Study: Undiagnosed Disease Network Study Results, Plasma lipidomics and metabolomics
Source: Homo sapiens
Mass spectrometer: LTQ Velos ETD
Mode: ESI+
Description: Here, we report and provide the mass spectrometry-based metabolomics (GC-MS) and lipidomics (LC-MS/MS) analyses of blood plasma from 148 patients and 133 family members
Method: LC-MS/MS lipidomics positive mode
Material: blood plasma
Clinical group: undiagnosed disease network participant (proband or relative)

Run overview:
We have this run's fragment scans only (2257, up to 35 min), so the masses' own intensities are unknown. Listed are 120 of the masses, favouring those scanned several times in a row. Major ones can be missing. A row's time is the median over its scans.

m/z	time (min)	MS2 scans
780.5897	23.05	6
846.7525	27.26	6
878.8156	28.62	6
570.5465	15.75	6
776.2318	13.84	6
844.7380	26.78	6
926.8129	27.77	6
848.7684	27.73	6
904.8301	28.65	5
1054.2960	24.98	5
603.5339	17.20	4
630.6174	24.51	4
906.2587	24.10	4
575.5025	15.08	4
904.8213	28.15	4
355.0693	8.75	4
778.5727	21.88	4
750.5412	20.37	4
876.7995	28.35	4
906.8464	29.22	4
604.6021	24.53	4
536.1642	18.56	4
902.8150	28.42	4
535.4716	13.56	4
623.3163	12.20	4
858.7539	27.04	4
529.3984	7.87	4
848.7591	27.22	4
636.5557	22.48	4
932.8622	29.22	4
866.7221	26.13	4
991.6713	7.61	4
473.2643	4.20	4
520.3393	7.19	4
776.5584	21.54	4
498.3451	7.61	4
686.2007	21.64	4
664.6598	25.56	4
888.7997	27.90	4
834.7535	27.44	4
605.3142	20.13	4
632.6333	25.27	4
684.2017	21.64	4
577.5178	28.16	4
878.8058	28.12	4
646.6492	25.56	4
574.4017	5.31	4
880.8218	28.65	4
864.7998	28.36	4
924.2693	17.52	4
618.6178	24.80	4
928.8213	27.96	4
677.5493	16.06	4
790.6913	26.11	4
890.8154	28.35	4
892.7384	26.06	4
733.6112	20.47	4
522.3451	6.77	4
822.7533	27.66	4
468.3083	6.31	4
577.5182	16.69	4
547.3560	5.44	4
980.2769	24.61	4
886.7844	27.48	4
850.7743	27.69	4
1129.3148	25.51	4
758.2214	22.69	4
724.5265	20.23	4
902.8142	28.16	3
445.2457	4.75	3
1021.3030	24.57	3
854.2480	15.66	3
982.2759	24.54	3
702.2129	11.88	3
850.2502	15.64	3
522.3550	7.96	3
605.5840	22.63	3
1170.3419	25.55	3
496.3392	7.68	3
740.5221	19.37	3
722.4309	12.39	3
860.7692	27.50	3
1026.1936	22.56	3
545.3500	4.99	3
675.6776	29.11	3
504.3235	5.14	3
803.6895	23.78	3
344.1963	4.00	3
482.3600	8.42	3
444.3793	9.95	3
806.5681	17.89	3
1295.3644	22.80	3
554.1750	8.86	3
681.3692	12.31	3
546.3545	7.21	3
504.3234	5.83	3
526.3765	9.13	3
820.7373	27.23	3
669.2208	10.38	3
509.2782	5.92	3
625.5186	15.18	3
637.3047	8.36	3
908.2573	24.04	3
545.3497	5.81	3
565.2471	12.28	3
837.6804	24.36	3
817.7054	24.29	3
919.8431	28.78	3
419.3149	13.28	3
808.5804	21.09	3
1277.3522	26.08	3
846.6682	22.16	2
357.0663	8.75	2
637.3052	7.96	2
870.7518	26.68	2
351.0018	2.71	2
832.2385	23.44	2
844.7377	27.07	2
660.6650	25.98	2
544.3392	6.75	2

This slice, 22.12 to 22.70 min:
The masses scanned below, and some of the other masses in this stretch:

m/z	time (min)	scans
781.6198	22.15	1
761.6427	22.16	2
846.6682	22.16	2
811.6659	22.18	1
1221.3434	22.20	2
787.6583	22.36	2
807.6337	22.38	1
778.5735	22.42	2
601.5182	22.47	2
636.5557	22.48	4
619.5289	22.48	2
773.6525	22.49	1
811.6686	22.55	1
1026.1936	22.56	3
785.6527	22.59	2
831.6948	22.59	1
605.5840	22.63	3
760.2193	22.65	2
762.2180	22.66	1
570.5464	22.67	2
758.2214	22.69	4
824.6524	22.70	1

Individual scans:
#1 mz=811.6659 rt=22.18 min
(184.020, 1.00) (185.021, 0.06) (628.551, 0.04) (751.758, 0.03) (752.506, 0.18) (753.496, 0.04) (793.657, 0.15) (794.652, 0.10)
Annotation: Tentative composition C47H92N2O6P+. This scan alone may not settle the call. Some main peaks are unassigned, so the spectrum may be mixed.

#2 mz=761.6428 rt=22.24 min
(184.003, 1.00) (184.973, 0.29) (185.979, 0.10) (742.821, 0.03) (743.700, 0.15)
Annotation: Tentative composition C43H88N2O6P+. The selected precursor is its M+2 isotope peak.

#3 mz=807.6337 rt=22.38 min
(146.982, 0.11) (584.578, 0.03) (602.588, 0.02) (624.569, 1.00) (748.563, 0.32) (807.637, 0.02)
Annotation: A weak lead: SM 40:2;O2, C45H89N2O6P, [M+Na]+. Estimated probability 0.51.
Fragment ions: 146.982 C2H5NaO4P+; 624.569 C40H75NNaO2+; 748.563 C42H80NNaO6P+ (C3H9N lost); 807.637 precursor

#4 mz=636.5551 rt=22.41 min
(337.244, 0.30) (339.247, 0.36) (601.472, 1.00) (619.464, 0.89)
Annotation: Tentative composition C39H74NO5+. This scan alone may not settle the call. Some main peaks are unassigned, so the spectrum may be mixed.

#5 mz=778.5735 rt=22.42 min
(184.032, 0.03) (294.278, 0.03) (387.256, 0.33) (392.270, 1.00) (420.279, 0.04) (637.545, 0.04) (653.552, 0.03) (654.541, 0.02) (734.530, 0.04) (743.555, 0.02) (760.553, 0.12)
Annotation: The ion is C45H81NO7P+. Estimated probability 0.92. Likely class: Glycerophospholipids. This scan alone may not settle the call.
Fragment ions: 387.256 C27H33NO+•

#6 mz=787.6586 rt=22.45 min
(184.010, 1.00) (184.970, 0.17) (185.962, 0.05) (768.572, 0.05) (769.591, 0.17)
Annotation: Tentative composition C45H90N2O6P+. The selected precursor is its M+2 isotope peak.

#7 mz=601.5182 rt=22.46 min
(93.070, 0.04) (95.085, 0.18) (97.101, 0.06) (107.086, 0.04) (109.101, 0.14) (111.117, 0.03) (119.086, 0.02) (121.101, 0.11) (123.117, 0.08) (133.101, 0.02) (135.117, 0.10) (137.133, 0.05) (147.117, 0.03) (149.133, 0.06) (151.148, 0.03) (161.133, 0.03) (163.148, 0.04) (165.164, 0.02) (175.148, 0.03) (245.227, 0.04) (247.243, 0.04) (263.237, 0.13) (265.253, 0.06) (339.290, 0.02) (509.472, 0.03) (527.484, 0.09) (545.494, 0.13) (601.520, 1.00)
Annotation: Tentative composition C39H69O4+. Estimated probability 0.85.
Fragment ions: 93.070 C7H9+; 95.085 C7H11+; 97.101 C7H13+; 107.086 C8H11+; 109.101 C8H13+; 111.117 C8H15+; 119.086 C9H11+; 121.101 C9H13+; 123.117 C9H15+; 133.101 C10H13+; 135.117 C10H15+; 137.133 C10H17+; 147.117 C11H15+; 149.133 C11H17+; 151.148 C11H19+; 161.133 C12H17+; 163.148 C12H19+; 165.164 C12H21+; 175.148 C13H19+; 245.227 C18H29+; 247.243 C18H31+; 263.237 C18H31O+; 265.253 C18H33O+; 339.290 C21H39O3+; 509.472 C36H61O+ (C3H8O3 lost); 527.484 C36H63O2+ (C3H6O2 lost); 545.494 C36H65O3+ (C3H4O lost); 601.520 precursor

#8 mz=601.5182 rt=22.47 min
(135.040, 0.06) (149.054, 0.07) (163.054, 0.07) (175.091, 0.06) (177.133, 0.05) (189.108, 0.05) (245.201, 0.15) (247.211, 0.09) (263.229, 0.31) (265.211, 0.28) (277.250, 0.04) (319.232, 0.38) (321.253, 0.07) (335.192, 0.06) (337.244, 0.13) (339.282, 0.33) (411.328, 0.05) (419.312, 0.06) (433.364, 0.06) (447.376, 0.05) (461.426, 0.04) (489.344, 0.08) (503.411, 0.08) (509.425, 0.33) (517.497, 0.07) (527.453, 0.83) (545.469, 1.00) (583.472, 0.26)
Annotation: Tentative composition C39H69O4+. Some main peaks are unassigned, so the spectrum may be mixed.

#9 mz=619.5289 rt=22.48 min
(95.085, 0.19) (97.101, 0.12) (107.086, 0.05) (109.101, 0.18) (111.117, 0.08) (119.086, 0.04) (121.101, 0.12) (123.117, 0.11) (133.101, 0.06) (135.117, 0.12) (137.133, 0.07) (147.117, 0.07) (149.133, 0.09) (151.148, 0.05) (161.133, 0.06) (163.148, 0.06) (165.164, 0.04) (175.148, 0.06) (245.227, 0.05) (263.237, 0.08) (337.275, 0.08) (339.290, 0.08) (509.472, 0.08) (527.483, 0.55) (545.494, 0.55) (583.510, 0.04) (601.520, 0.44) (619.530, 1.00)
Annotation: Likely formula C39H70O5 ([M+H]+, ion C39H71O5+). Estimated probability 0.85.
Fragment ions: 95.085 C7H11+; 97.101 C7H13+; 107.086 C8H11+; 109.101 C8H13+; 111.117 C8H15+; 119.086 C9H11+; 121.101 C9H13+; 123.117 C9H15+; 133.101 C10H13+; 135.117 C10H15+; 137.133 C10H17+; 147.117 C11H15+; 149.133 C11H17+; 151.148 C11H19+; 161.133 C12H17+; 163.148 C12H19+; 165.164 C12H21+; 175.148 C13H19+; 245.227 C18H29+; 263.237 C18H31O+; 337.275 C21H37O3+; 339.290 C21H39O3+; 509.472 C36H61O+; 527.483 C36H63O2+ (C3H8O3 lost); 545.494 C36H65O3+ (C3H6O2 lost); 583.510 C39H67O3+ (2 H2O lost); 601.520 C39H69O4+ (H2O lost); 619.530 precursor

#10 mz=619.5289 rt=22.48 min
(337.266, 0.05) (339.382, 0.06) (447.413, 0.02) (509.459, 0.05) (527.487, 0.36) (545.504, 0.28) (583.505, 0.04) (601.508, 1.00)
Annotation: Tentative composition C39H71O5+. This scan alone may not settle the call. Some main peaks are unassigned, so the spectrum may be mixed.

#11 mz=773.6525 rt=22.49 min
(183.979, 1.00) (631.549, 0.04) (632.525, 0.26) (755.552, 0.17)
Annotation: Tentative composition C44H90N2O6P+. This scan alone may not settle the call.

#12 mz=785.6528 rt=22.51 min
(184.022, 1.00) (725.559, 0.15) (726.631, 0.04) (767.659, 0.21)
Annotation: Tentative composition C45H90N2O6P+. This scan alone may not settle the call.

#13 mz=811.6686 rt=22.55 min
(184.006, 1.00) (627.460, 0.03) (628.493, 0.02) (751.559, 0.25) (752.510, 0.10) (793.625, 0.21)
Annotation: Tentative composition C47H92N2O6P+. This scan alone may not settle the call.

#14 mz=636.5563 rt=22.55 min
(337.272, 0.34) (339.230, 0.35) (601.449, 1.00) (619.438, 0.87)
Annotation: Appears at about the same time as scan 9, and together they fit one molecule, C39H70O5, as [M+H]+ there and [M+NH4]+ here. The ion is then C39H74NO5+.

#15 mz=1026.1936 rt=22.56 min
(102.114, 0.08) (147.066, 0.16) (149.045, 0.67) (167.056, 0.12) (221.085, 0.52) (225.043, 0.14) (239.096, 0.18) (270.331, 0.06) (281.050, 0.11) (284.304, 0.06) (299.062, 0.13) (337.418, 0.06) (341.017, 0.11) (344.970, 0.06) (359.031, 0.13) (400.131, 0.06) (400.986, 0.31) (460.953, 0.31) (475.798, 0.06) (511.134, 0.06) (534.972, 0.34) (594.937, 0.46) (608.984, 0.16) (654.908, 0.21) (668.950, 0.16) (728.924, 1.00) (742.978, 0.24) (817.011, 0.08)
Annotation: By mass alone: 149.045 C5H9O5+, 147.066 C6H11O4+.

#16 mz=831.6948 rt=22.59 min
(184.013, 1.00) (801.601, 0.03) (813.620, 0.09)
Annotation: Tentative composition C47H96N2O7P+. This scan alone may not settle the call. Estimated probability 0.81.

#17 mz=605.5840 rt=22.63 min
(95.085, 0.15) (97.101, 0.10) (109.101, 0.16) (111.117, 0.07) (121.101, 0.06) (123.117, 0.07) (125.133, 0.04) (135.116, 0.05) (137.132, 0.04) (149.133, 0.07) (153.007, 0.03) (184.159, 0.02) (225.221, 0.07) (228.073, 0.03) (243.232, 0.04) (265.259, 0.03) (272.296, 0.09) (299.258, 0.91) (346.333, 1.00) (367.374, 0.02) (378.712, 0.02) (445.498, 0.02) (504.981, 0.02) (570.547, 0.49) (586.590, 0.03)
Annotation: Mass differences fit H2O + NH3 to 570.547. By mass alone: 149.133 C11H17+, 135.116 C10H15+, 123.117 C9H15+, 121.101 C9H13+, 111.117 C8H15+, 109.101 C8H13+, 97.101 C7H13+, 95.085 C7H11+.

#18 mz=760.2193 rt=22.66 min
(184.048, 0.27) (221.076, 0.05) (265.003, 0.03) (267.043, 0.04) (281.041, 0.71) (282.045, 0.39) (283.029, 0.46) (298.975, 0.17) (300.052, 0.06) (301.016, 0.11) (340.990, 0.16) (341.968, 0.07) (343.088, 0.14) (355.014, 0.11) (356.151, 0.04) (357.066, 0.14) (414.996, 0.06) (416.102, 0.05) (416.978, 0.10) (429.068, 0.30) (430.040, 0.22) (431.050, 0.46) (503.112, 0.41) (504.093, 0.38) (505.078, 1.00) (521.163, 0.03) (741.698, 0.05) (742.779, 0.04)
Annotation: Likely siloxane background ion. This scan alone may not settle the call. Estimated probability 0.93.

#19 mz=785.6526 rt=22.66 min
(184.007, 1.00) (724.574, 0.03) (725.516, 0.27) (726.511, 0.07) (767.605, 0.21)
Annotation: Probably SM 40:2;O2, C45H89N2O6P, as [M+H]+. This scan alone may not settle the call. Estimated probability 0.78.

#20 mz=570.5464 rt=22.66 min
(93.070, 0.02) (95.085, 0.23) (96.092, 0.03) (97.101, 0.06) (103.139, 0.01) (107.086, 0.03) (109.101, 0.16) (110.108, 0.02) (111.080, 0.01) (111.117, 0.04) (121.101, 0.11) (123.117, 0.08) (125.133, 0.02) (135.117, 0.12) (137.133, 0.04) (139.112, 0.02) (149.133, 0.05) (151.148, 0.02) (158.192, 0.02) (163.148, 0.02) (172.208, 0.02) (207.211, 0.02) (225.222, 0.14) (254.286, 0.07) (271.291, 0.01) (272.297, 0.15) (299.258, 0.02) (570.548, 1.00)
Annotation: Tentative composition C35H72NO4+. This scan alone may not settle the call. Estimated probability 0.75.
Fragment ions: 93.070 C7H9+; 95.085 C7H11+; 97.101 C7H13+; 107.086 C8H11+; 109.101 C8H13+; 111.080 C7H11O+; 111.117 C8H15+; 121.101 C9H13+; 123.117 C9H15+; 125.133 C9H17+; 135.117 C10H15+; 137.133 C10H17+; 139.112 C9H15O+; 149.133 C11H17+; 151.148 C11H19+; 163.148 C12H19+; 207.211 C15H27+; 225.222 C15H29O+; 299.258 C18H35O3+; 570.548 precursor

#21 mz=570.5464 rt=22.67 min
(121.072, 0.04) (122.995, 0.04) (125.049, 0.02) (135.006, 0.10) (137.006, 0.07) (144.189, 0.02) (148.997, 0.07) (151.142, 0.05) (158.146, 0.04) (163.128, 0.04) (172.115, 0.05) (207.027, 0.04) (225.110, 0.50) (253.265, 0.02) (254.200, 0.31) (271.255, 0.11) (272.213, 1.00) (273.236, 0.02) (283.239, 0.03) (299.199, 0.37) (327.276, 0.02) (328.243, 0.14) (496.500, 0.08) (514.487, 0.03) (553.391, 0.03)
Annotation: Tentative composition C35H72NO4+. This scan alone may not settle the call.

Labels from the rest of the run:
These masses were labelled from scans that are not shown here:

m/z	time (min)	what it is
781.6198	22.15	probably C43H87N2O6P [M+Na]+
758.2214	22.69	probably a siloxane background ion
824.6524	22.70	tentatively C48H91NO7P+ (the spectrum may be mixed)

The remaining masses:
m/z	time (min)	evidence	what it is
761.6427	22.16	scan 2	perhaps an isotope peak of C43H88N2O6P+
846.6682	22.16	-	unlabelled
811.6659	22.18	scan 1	tentatively C47H92N2O6P+ (the spectrum may be mixed)
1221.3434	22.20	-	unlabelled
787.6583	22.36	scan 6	perhaps an isotope peak of C45H90N2O6P+
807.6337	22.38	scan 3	tentatively SM 40:2;O2, C45H89N2O6P [M+Na]+
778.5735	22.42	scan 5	probably C45H81NO7P+
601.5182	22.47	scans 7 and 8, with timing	probably [M+H-H2O]+ of the molecule that gives 619.5289 (C39H70O5)
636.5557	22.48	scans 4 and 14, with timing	probably [M+NH4]+ of the molecule that gives 619.5289 (C39H70O5)
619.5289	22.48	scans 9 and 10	probably C39H70O5 [M+H]+
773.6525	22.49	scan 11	tentatively C44H90N2O6P+
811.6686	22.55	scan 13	tentatively C47H92N2O6P+
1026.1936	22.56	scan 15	unlabelled
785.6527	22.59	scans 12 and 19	likely SM 40:2;O2, C45H89N2O6P [M+H]+
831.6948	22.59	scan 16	tentatively C47H96N2O7P+
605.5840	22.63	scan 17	unlabelled
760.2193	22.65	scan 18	probably a siloxane background ion
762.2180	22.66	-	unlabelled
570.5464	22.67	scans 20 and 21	tentatively C35H72NO4+

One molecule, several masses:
- At 22.48 min, 3 masses probably come from one molecule, C39H70O5: 619.5289 [M+H]+, 636.5557 [M+NH4]+ and 601.5182 [M+H-H2O]+.